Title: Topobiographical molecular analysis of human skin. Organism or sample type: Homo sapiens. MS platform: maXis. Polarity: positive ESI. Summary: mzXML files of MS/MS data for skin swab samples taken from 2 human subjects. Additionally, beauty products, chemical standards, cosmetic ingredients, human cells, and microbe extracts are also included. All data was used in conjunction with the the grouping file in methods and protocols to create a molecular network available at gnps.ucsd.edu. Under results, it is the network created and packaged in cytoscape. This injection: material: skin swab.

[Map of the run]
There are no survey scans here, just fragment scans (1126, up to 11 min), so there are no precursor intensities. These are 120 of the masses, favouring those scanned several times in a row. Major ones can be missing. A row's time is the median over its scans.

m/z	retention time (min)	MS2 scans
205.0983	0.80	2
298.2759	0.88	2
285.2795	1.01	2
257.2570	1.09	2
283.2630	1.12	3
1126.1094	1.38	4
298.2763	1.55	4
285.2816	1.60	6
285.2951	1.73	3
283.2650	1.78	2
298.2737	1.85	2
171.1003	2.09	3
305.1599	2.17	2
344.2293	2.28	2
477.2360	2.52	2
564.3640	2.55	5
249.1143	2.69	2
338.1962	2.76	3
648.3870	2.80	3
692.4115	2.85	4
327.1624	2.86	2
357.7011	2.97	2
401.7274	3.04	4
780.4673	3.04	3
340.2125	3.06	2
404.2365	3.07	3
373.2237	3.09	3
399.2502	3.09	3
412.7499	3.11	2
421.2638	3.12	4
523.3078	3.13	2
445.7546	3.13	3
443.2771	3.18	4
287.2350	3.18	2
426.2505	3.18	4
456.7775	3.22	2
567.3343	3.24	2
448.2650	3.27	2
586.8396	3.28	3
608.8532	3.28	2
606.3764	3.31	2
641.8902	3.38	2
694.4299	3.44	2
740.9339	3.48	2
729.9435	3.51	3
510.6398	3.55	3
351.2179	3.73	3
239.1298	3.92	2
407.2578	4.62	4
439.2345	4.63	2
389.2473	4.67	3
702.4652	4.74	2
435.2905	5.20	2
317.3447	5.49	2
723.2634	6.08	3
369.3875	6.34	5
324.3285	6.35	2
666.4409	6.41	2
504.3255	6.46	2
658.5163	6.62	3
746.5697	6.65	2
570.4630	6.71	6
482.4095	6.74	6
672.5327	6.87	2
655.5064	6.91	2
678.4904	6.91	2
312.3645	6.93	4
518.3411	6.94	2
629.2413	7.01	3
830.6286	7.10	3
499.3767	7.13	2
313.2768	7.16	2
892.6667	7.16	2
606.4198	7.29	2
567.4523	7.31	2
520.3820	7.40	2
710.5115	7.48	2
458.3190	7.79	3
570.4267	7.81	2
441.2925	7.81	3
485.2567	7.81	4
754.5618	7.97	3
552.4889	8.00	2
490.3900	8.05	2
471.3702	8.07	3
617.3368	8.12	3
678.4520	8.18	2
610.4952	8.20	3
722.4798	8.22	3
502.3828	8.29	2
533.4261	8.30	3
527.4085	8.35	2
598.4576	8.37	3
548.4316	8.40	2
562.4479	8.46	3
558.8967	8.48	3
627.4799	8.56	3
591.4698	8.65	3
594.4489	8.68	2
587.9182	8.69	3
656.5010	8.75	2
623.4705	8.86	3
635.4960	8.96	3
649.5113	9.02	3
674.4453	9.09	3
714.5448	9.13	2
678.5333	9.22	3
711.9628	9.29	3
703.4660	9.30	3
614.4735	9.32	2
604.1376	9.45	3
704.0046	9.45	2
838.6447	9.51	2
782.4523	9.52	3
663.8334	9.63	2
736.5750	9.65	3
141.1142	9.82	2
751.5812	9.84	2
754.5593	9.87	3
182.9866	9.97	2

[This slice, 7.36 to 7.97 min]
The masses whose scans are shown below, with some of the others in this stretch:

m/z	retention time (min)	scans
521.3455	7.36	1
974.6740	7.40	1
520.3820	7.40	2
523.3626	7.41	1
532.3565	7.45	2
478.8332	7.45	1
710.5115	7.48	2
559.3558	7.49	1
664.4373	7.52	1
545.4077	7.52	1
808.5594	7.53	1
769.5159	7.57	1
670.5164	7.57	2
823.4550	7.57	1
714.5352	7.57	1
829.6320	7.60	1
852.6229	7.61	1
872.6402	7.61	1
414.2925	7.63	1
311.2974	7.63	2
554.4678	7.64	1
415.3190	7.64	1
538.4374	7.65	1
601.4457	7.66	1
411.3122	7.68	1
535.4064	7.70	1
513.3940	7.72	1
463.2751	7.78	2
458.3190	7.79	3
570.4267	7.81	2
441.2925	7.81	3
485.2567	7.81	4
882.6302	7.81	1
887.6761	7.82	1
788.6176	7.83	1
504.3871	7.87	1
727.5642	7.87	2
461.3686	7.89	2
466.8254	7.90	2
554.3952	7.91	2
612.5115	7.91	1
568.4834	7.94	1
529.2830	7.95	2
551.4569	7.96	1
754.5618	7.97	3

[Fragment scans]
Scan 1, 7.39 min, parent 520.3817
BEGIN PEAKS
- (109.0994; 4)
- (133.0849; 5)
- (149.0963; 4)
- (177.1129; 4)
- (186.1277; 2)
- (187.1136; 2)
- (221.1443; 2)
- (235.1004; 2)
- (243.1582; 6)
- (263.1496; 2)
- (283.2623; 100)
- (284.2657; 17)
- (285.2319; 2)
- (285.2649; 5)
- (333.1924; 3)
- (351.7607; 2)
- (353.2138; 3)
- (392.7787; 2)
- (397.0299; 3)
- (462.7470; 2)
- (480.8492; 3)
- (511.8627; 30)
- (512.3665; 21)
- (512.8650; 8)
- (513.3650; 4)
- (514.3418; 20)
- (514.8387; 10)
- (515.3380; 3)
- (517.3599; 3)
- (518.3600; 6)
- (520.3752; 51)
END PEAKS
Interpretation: Ion formula probably C25H55NNaO8+. Another ion of the same compound would help confirm this.
Peak assignments:
  133.0849 C6H13O3+
  283.2623 C18H35O2+
  520.3752 precursor

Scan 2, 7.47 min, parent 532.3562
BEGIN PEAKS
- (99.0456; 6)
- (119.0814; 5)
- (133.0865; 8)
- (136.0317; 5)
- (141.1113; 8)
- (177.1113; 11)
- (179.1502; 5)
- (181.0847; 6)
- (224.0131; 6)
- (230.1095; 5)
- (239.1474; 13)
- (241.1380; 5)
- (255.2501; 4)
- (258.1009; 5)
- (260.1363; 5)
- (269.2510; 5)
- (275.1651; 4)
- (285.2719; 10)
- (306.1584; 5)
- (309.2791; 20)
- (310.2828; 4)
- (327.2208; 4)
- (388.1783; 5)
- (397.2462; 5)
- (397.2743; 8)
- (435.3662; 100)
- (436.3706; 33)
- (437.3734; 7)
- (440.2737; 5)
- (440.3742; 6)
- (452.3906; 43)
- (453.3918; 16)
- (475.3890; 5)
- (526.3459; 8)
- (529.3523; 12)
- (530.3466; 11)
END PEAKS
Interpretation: Ion formula probably C24H54NO9S+. A better scan would help confirm this.

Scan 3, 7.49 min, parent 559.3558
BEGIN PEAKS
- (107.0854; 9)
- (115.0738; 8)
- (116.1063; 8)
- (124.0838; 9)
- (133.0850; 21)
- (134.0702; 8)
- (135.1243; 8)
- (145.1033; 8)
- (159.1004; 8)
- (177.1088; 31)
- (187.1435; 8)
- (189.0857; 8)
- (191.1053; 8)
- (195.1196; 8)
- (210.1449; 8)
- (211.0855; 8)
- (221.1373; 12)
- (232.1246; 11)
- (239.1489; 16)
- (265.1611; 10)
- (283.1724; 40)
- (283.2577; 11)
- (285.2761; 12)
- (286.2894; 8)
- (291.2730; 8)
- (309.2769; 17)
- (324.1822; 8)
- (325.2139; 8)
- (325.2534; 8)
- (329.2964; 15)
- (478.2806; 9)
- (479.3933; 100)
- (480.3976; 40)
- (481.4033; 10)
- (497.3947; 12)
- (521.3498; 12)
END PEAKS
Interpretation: Ion formula probably C26H55O10S+. Another ion of the same compound would help confirm this.
Peak assignments:
  107.0854 C8H11+
  115.0738 C6H11O2+
  133.0850 C6H13O3+
  145.1033 C8H17S+
  159.1004 C8H15O3+
  191.1053 C12H15O2+
  221.1373 C10H21O5+
  239.1489 C10H23O6+
  285.2761 C18H37O2+
  479.3933 C26H55O7+ loss of SO3

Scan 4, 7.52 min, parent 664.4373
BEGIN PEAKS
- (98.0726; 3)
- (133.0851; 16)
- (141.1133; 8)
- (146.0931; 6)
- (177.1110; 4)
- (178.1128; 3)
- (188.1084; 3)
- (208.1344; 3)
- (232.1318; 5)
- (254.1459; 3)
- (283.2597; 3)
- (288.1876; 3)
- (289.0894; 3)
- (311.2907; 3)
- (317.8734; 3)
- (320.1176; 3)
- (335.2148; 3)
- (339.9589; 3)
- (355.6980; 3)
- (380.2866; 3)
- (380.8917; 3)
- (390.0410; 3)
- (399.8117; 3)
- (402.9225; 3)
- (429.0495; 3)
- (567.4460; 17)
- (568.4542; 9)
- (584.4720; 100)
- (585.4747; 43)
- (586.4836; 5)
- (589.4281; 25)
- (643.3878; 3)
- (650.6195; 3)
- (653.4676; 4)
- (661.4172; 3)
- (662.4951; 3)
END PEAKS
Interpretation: Ion formula probably C30H66NO12S+.

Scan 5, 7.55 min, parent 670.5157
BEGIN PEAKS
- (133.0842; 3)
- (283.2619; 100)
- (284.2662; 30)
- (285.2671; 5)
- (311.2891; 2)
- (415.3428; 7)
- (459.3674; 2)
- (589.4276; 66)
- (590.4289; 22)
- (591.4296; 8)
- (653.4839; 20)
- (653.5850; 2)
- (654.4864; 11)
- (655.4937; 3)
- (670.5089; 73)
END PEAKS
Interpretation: Ion formula probably C34H72NO11+. A better scan would help confirm this.
Peak assignments:
  283.2619 C18H35O2+
  589.4276 C32H61O9+
  653.4839 C34H69O11+ loss of NH3
  670.5089 precursor

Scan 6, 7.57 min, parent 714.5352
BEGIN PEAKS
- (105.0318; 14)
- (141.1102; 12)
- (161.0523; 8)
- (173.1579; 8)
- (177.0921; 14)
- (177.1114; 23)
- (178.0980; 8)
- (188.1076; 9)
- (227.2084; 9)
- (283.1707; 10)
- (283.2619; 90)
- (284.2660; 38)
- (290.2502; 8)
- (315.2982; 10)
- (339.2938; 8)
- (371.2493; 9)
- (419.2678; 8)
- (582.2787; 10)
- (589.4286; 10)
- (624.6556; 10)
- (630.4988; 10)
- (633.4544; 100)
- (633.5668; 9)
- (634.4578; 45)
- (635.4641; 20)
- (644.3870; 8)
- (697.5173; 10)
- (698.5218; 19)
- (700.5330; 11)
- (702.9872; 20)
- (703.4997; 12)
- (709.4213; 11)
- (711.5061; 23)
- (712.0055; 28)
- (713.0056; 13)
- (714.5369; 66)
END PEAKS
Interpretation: [M+NH4]+ of C36H72O12; a weak lead is CCCCCCCCCCCCCCCC(=O)OCCOCCOCCOCCOCCOCCOCCOCCOCCOCCO or something close to it. Likely class: Fatty Acyls. A better scan would help confirm this.
Peak assignments:
  105.0318 C7H5O+
  177.0921 C11H13O2+
  177.1114 C8H17O4+
  188.1076 C12H14NO+
  283.2619 C18H35O2+
  633.4544 C34H65O10+
  714.5369 precursor

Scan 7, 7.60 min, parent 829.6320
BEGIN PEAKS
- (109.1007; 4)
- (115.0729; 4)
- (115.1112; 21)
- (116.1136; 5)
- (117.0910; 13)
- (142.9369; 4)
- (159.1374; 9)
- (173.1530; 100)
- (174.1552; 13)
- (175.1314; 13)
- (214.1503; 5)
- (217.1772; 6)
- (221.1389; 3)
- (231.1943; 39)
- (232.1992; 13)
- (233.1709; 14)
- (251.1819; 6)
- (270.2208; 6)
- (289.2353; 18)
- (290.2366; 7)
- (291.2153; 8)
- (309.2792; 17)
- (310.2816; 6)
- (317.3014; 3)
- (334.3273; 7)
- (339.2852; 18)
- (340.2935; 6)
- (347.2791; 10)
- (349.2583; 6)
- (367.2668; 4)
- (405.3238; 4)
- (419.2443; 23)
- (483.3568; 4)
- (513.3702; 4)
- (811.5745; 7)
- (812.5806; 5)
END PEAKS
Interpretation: Likely formula C43H88O14 ([M+H]+, ion C43H89O14+). Likely class: Organooxygen compounds.
Peak assignments:
  115.1112 C7H15O+
  117.0910 C6H13O2+
  159.1374 C9H19O2+
  173.1530 C10H21O2+
  175.1314 C9H19O3+
  217.1772 C12H25O3+
  231.1943 C13H27O3+
  233.1709 C12H25O4+
  251.1819 C12H27O5+
  289.2353 C16H33O4+
  291.2153 C15H31O5+
  309.2792 C20H37O2+
  339.2852 C21H39O3+
  347.2791 C19H39O5+
  349.2583 C18H37O6+
  367.2668 C18H39O7+
  419.2443 C24H35O6+
Chance of each structure for C43H88O14 [M+H]+:
  CCCCOC(C)COC(C)COC(C)COC(C)COC(C)COC(C)COC(C)COC(C)COC(C)COC(C)COC(C)COC(C)COC(C)CO: 18%
  CCCCOCC(C)OCC(C)OCC(C)OCC(C)OCC(C)OCC(C)OCC(C)OCC(C)OCC(C)OCC(C)OCC(C)OCC(C)OCC(C)O (in silico): 8%
  CCCCOCCCOCCCOCCCOCCCOCCCOCCCOCCCOCCCOCCCOCCCOCCCOCCCOCCCO: 5%
  none of these: 69%

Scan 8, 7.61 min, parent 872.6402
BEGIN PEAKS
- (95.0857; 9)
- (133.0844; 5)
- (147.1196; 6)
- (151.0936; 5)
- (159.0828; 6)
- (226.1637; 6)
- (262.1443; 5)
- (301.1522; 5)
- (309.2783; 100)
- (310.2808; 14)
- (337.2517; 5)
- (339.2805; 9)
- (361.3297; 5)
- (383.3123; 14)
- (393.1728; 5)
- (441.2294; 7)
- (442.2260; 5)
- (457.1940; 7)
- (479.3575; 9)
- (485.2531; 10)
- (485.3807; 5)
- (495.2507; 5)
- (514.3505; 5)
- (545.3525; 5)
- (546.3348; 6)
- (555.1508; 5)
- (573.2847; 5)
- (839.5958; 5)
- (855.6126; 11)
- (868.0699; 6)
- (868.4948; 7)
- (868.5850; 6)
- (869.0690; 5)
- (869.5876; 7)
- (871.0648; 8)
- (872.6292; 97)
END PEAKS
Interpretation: Ion formula probably C48H91NO10P+.
Peak assignments:
  95.0857 C7H11+
  262.1443 C15H20NO3+
  301.1522 C15H26O4P+
  309.2783 C20H37O2+
  361.3297 C21H45O4+
  383.3123 C23H43O4+
  485.2531 C21H42O10P+
  485.3807 C28H53O6+
  546.3348 C24H53NO10P+
  855.6126 C48H88O10P+ loss of NH3
  872.6292 precursor

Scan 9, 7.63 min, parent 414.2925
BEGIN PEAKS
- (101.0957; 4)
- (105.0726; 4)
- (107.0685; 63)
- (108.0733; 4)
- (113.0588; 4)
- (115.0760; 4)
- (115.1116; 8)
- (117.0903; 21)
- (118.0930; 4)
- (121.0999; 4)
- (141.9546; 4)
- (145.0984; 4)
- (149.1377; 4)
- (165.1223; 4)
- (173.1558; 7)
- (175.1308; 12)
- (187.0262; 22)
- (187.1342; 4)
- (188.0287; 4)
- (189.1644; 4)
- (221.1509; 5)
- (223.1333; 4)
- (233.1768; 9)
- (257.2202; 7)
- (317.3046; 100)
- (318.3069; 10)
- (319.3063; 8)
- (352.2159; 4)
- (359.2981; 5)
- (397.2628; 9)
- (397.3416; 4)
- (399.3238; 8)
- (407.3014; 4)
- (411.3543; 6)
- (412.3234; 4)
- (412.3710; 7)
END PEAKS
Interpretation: Likely formula C19H40O6S ([M+NH4]+, ion C19H44NO6S+).
Peak assignments:
  107.0685 C4H11O3+
  115.1116 C7H15O+
  117.0903 C6H13O2+
  121.0999 C9H13+
  175.1308 C9H19O3+
  187.0262 C4H11O6S+
  221.1509 C14H21O2+
  317.3046 C19H41O3+ loss of H3NO3S
  397.2628 C19H41O6S+ loss of NH3
Chance of each structure for C19H40O6S [M+NH4]+:
  2-(2-pentadecoxyethoxy)ethyl hydrogen sulfate, CCCCCCCCCCCCCCCOCCOCCOS(=O)(=O)O: 48%
  none of these: 52%

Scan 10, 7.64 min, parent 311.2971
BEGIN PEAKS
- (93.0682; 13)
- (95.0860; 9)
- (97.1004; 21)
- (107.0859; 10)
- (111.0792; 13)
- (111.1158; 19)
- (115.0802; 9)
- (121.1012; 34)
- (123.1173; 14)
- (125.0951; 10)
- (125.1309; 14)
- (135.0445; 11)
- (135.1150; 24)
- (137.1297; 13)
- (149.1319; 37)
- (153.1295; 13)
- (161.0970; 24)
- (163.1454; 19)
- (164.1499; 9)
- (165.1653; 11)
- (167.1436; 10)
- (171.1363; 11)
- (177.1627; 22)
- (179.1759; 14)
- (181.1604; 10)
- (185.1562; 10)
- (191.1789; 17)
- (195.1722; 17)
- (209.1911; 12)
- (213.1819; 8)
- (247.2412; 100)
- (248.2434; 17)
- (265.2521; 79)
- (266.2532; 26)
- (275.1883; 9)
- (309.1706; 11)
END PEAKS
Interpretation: Likely formula C20H38O2 ([M+H]+, ion C20H39O2+).
Peak assignments:
  93.0682 C7H9+
  95.0860 C7H11+
  97.1004 C7H13+
  107.0859 C8H11+
  111.0792 C7H11O+
  111.1158 C8H15+
  121.1012 C9H13+
  123.1173 C9H15+
  125.0951 C8H13O+
  125.1309 C9H17+
  135.1150 C10H15+
  149.1319 C11H17+
  163.1454 C12H19+
  167.1436 C11H19O+
  171.1363 C10H19O2+
  195.1722 C13H23O+
  209.1911 C14H25O+
  213.1819 C13H25O2+ loss of C7H14
  247.2412 C18H31+
  265.2521 C18H33O+ loss of C2H6O

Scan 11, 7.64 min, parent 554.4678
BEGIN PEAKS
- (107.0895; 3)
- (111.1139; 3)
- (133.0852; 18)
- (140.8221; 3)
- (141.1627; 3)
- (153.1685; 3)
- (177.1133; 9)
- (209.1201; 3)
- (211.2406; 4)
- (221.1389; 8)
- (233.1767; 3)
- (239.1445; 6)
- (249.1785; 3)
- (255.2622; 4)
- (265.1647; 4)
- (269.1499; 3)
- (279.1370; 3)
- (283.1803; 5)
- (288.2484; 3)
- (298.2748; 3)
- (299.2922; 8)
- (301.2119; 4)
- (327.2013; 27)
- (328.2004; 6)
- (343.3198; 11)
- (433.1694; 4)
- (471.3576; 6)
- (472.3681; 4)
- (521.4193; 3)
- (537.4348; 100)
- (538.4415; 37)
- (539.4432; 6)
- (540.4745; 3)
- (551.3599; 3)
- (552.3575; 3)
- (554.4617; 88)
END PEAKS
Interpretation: [M+NH4]+ of C29H60O8; a weak lead is CCCCCCCCCCCCCCCOCCOCCOCCOCCOCCOCCOCCO or something close to it. Likely class: Organooxygen compounds.
Peak assignments:
  211.2406 C15H31+
  265.1647 C12H25O6+
  299.2922 C19H39O2+
  327.2013 C14H31O8+
  537.4348 C29H61O8+ loss of NH3
  554.4617 precursor

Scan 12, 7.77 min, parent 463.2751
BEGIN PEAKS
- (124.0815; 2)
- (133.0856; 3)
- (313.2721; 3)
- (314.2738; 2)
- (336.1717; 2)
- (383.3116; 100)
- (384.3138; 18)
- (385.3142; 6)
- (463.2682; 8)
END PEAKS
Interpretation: [M+Na]+ of C21H44O7S; a weak lead is 2-[2-(2-pentadecoxyethoxy)ethoxy]ethyl hydrogen sulfate, CCCCCCCCCCCCCCCOCCOCCOCCOS(=O)(=O)O or something close to it.
Peak assignments:
  383.3116 C21H44NaO4+ loss of SO3
  463.2682 precursor

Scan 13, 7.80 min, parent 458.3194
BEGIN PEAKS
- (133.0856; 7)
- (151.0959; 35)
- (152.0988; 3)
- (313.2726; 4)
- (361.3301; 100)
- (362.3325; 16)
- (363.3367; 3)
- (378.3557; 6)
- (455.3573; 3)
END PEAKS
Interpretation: Elutes with scan 12, and together they fit one molecule, C21H44O7S, as [M+Na]+ there and [M+NH4]+ here. [M+NH4]+ of C21H44O7S; a weak lead is 2-[2-(2-pentadecoxyethoxy)ethoxy]ethyl hydrogen sulfate, CCCCCCCCCCCCCCCOCCOCCOCCOS(=O)(=O)O or something close to it. Likely class: Organic sulfuric acids and derivatives.
Peak assignments:
  133.0856 C6H13O3+
  151.0959 C6H15O4+
  361.3301 C21H45O4+ loss of H3NO3S

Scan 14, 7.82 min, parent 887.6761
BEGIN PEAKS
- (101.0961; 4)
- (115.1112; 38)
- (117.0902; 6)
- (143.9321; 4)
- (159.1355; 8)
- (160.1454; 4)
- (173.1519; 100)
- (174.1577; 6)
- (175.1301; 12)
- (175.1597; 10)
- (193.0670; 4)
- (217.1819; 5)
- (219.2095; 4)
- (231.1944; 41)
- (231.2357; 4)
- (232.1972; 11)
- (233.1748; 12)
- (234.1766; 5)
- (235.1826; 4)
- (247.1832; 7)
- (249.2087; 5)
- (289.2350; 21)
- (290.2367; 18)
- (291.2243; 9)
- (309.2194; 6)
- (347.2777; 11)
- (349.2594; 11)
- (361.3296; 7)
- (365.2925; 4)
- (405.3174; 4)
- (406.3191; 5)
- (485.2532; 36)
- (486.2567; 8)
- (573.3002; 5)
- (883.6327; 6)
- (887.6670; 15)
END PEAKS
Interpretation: Ion formula probably C46H95O15+. Likely class: Organooxygen compounds.
Peak assignments:
  115.1112 C7H15O+
  117.0902 C6H13O2+
  159.1355 C9H19O2+
  173.1519 C10H21O2+
  175.1301 C9H19O3+
  231.1944 C13H27O3+
  233.1748 C12H25O4+
  289.2350 C16H33O4+
  309.2194 C22H29O+
  347.2777 C19H39O5+
  349.2594 C18H37O6+
  361.3296 C21H45O4+
  887.6670 precursor
Chance of each structure for C46H94O15 [M+H]+:
  CCCCOCC(C)OCC(C)OCC(C)OCC(C)OCC(C)OCC(C)OCC(C)OCC(C)OCC(C)OCC(C)OCC(C)OCC(C)OCC(C)OCC(C)O: 32%
  CCCCOC(C)COC(C)COC(C)COC(C)COC(C)COC(C)COC(C)COC(C)COC(C)COC(C)COC(C)COC(C)COC(C)COC(C)CO: 27%
  none of these: 41%

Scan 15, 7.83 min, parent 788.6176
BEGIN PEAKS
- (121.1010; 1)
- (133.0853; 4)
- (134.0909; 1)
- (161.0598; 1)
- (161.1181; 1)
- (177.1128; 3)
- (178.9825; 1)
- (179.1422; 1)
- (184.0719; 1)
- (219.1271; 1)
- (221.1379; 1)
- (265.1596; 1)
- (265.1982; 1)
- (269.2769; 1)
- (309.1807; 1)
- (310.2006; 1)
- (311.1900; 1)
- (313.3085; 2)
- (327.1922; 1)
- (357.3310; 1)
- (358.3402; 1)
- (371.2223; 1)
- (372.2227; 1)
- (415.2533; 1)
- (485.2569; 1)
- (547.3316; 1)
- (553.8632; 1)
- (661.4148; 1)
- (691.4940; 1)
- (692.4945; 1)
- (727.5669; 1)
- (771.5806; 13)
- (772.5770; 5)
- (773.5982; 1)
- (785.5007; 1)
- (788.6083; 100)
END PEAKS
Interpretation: A weak lead: PC 36:1, C44H86NO8P, [M+H]+. A better scan would help confirm this.
Peak assignments:
  121.1010 C9H13+
  161.0598 C10H9O2+
  161.1181 C8H17O3+
  179.1422 C12H19O+
  184.0719 C5H15NO4P+
  265.1596 C19H21O+
  265.1982 C13H29O5+
  310.2006 C17H28NO4+
  313.3085 C20H41O2+
  357.3310 C22H45O3+
  547.3316 C28H52O8P+
  727.5669 C42H80O7P+ loss of C2H7NO
  771.5806 C44H84O8P+ loss of NH3
  772.5770 C43H83NO8P+ loss of CH4
  788.6083 precursor

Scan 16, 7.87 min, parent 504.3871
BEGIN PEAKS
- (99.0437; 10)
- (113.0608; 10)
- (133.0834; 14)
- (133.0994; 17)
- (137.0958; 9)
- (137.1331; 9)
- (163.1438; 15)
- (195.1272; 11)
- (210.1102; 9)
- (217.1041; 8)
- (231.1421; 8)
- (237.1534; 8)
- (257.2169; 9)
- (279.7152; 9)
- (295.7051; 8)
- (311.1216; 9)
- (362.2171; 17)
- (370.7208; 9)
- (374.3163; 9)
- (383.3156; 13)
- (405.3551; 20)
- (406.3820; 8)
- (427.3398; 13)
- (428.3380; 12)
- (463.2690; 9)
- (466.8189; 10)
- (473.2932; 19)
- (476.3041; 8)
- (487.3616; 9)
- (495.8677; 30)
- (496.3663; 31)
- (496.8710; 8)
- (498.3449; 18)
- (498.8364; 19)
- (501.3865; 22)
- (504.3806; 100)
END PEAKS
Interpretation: Ion formula probably C27H54NO7+. A better scan would help confirm this.

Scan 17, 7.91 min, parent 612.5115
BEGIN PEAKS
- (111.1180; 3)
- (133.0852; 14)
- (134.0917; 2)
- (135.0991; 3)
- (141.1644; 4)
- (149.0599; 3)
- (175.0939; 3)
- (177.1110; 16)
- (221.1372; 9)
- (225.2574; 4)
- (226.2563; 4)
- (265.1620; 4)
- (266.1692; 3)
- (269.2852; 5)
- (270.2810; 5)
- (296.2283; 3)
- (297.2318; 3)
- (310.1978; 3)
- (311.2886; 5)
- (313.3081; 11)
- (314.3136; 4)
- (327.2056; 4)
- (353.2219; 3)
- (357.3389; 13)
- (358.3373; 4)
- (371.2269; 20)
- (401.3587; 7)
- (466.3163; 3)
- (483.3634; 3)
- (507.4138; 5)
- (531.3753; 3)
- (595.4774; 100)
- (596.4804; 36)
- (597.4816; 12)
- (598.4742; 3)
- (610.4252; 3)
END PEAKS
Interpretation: [M+NH4]+ of C32H66O9; a weak lead is CCCCCCCCCCCCCCCCOCCOCCOCCOCCOCCOCCOCCOCCO or something close to it. Likely class: Organooxygen compounds.
Peak assignments:
  141.1644 C10H21+
  225.2574 C16H33+
  265.1620 C12H25O6+
  269.2852 C18H37O+
  313.3081 C20H41O2+
  371.2269 C16H35O9+
  595.4774 C32H67O9+ loss of NH3

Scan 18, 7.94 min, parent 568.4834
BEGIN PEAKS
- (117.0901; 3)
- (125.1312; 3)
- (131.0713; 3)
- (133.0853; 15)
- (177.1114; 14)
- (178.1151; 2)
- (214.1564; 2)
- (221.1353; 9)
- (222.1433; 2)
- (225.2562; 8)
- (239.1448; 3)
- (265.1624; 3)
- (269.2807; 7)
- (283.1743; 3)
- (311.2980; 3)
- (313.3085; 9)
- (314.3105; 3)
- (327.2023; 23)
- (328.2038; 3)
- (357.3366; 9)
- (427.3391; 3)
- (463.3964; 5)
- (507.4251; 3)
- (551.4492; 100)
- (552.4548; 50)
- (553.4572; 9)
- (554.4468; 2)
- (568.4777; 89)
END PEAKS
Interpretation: [M+NH4]+ of C30H62O8; a weak lead is CCCCCCCCCCCCCCCCOCCOCCOCCOCCOCCOCCOCCO or something close to it. Likely class: Organooxygen compounds.
Peak assignments:
  221.1353 C10H21O5+
  225.2562 C16H33+
  269.2807 C18H37O+
  327.2023 C14H31O8+
  463.3964 C26H55O6+
  551.4492 C30H63O8+ loss of NH3
  568.4777 precursor

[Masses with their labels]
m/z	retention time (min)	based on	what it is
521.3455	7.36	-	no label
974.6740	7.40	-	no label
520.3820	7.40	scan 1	tentatively C25H55NNaO8+
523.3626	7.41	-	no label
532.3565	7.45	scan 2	tentatively C24H54NO9S+
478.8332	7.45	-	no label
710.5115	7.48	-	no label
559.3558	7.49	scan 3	tentatively C26H55O10S+
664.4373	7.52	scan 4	tentatively C30H66NO12S+
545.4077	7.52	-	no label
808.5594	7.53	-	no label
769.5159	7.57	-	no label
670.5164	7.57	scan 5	tentatively C34H72NO11+
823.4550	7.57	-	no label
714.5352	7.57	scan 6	tentatively CCCCCCCCCCCCCCCC(=O)OCCOCCOCCOCCOCCOCCOCCOCCOCCOCCO or an isomer, C36H72O12 [M+NH4]+, usually a lab contaminant
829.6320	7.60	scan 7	probably C43H88O14 [M+H]+
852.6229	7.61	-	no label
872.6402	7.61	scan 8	tentatively C48H91NO10P+
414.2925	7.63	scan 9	probably C19H40O6S [M+NH4]+
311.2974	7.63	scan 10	probably C20H38O2 [M+H]+
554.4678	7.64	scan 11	tentatively CCCCCCCCCCCCCCCOCCOCCOCCOCCOCCOCCOCCO or an isomer, C29H60O8 [M+NH4]+, usually a lab contaminant
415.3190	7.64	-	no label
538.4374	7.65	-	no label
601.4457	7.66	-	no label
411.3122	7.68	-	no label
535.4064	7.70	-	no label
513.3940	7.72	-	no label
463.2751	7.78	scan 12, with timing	probably [M+Na]+ of the molecule that gives 458.3190 (C21H44O7S), usually a lab contaminant
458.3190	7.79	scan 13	tentatively 2-[2-(2-pentadecoxyethoxy)ethoxy]ethyl hydrogen sulfate or an isomer, C21H44O7S [M+NH4]+, usually a lab contaminant
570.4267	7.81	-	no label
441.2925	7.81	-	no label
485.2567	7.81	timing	probably [M+2Na-H]+ of the molecule that gives 458.3190 (C21H44O7S), usually a lab contaminant
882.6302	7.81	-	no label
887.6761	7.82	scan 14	tentatively C46H95O15+
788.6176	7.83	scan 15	tentatively PC 36:1, C44H86NO8P [M+H]+
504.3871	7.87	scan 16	tentatively C27H54NO7+
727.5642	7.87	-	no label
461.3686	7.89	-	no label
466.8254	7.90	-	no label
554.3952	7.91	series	likely a PEG-type polymer or detergent, one of a series with steps of C2H4O
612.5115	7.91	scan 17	tentatively CCCCCCCCCCCCCCCCOCCOCCOCCOCCOCCOCCOCCOCCO or an isomer, C32H66O9 [M+NH4]+, usually a lab contaminant
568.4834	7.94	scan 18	tentatively CCCCCCCCCCCCCCCCOCCOCCOCCOCCOCCOCCOCCO or an isomer, C30H62O8 [M+NH4]+, usually a lab contaminant
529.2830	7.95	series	likely a PEG-type polymer or detergent, one of a series with steps of C2H4O
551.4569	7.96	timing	probably [M+H]+ of the molecule that gives 568.4834 (tentatively CCCCCCCCCCCCCCCCOCCOCCOCCOCCOCCOCCOCCO or an isomer), usually a lab contaminant
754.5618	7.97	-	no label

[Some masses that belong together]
- At 7.79 min, 3 masses probably come from one molecule, tentatively 2-[2-(2-pentadecoxyethoxy)ethoxy]ethyl hydrogen sulfate or an isomer (C21H44O7S), usually a lab contaminant: 458.3190 [M+NH4]+, 463.2751 [M+Na]+ and 485.2567 [M+2Na-H]+.
- At 7.94 min, 2 masses probably come from one molecule, tentatively CCCCCCCCCCCCCCCCOCCOCCOCCOCCOCCOCCOCCO or an isomer (C30H62O8), usually a lab contaminant: 568.4834 [M+NH4]+ and 551.4569 [M+H]+.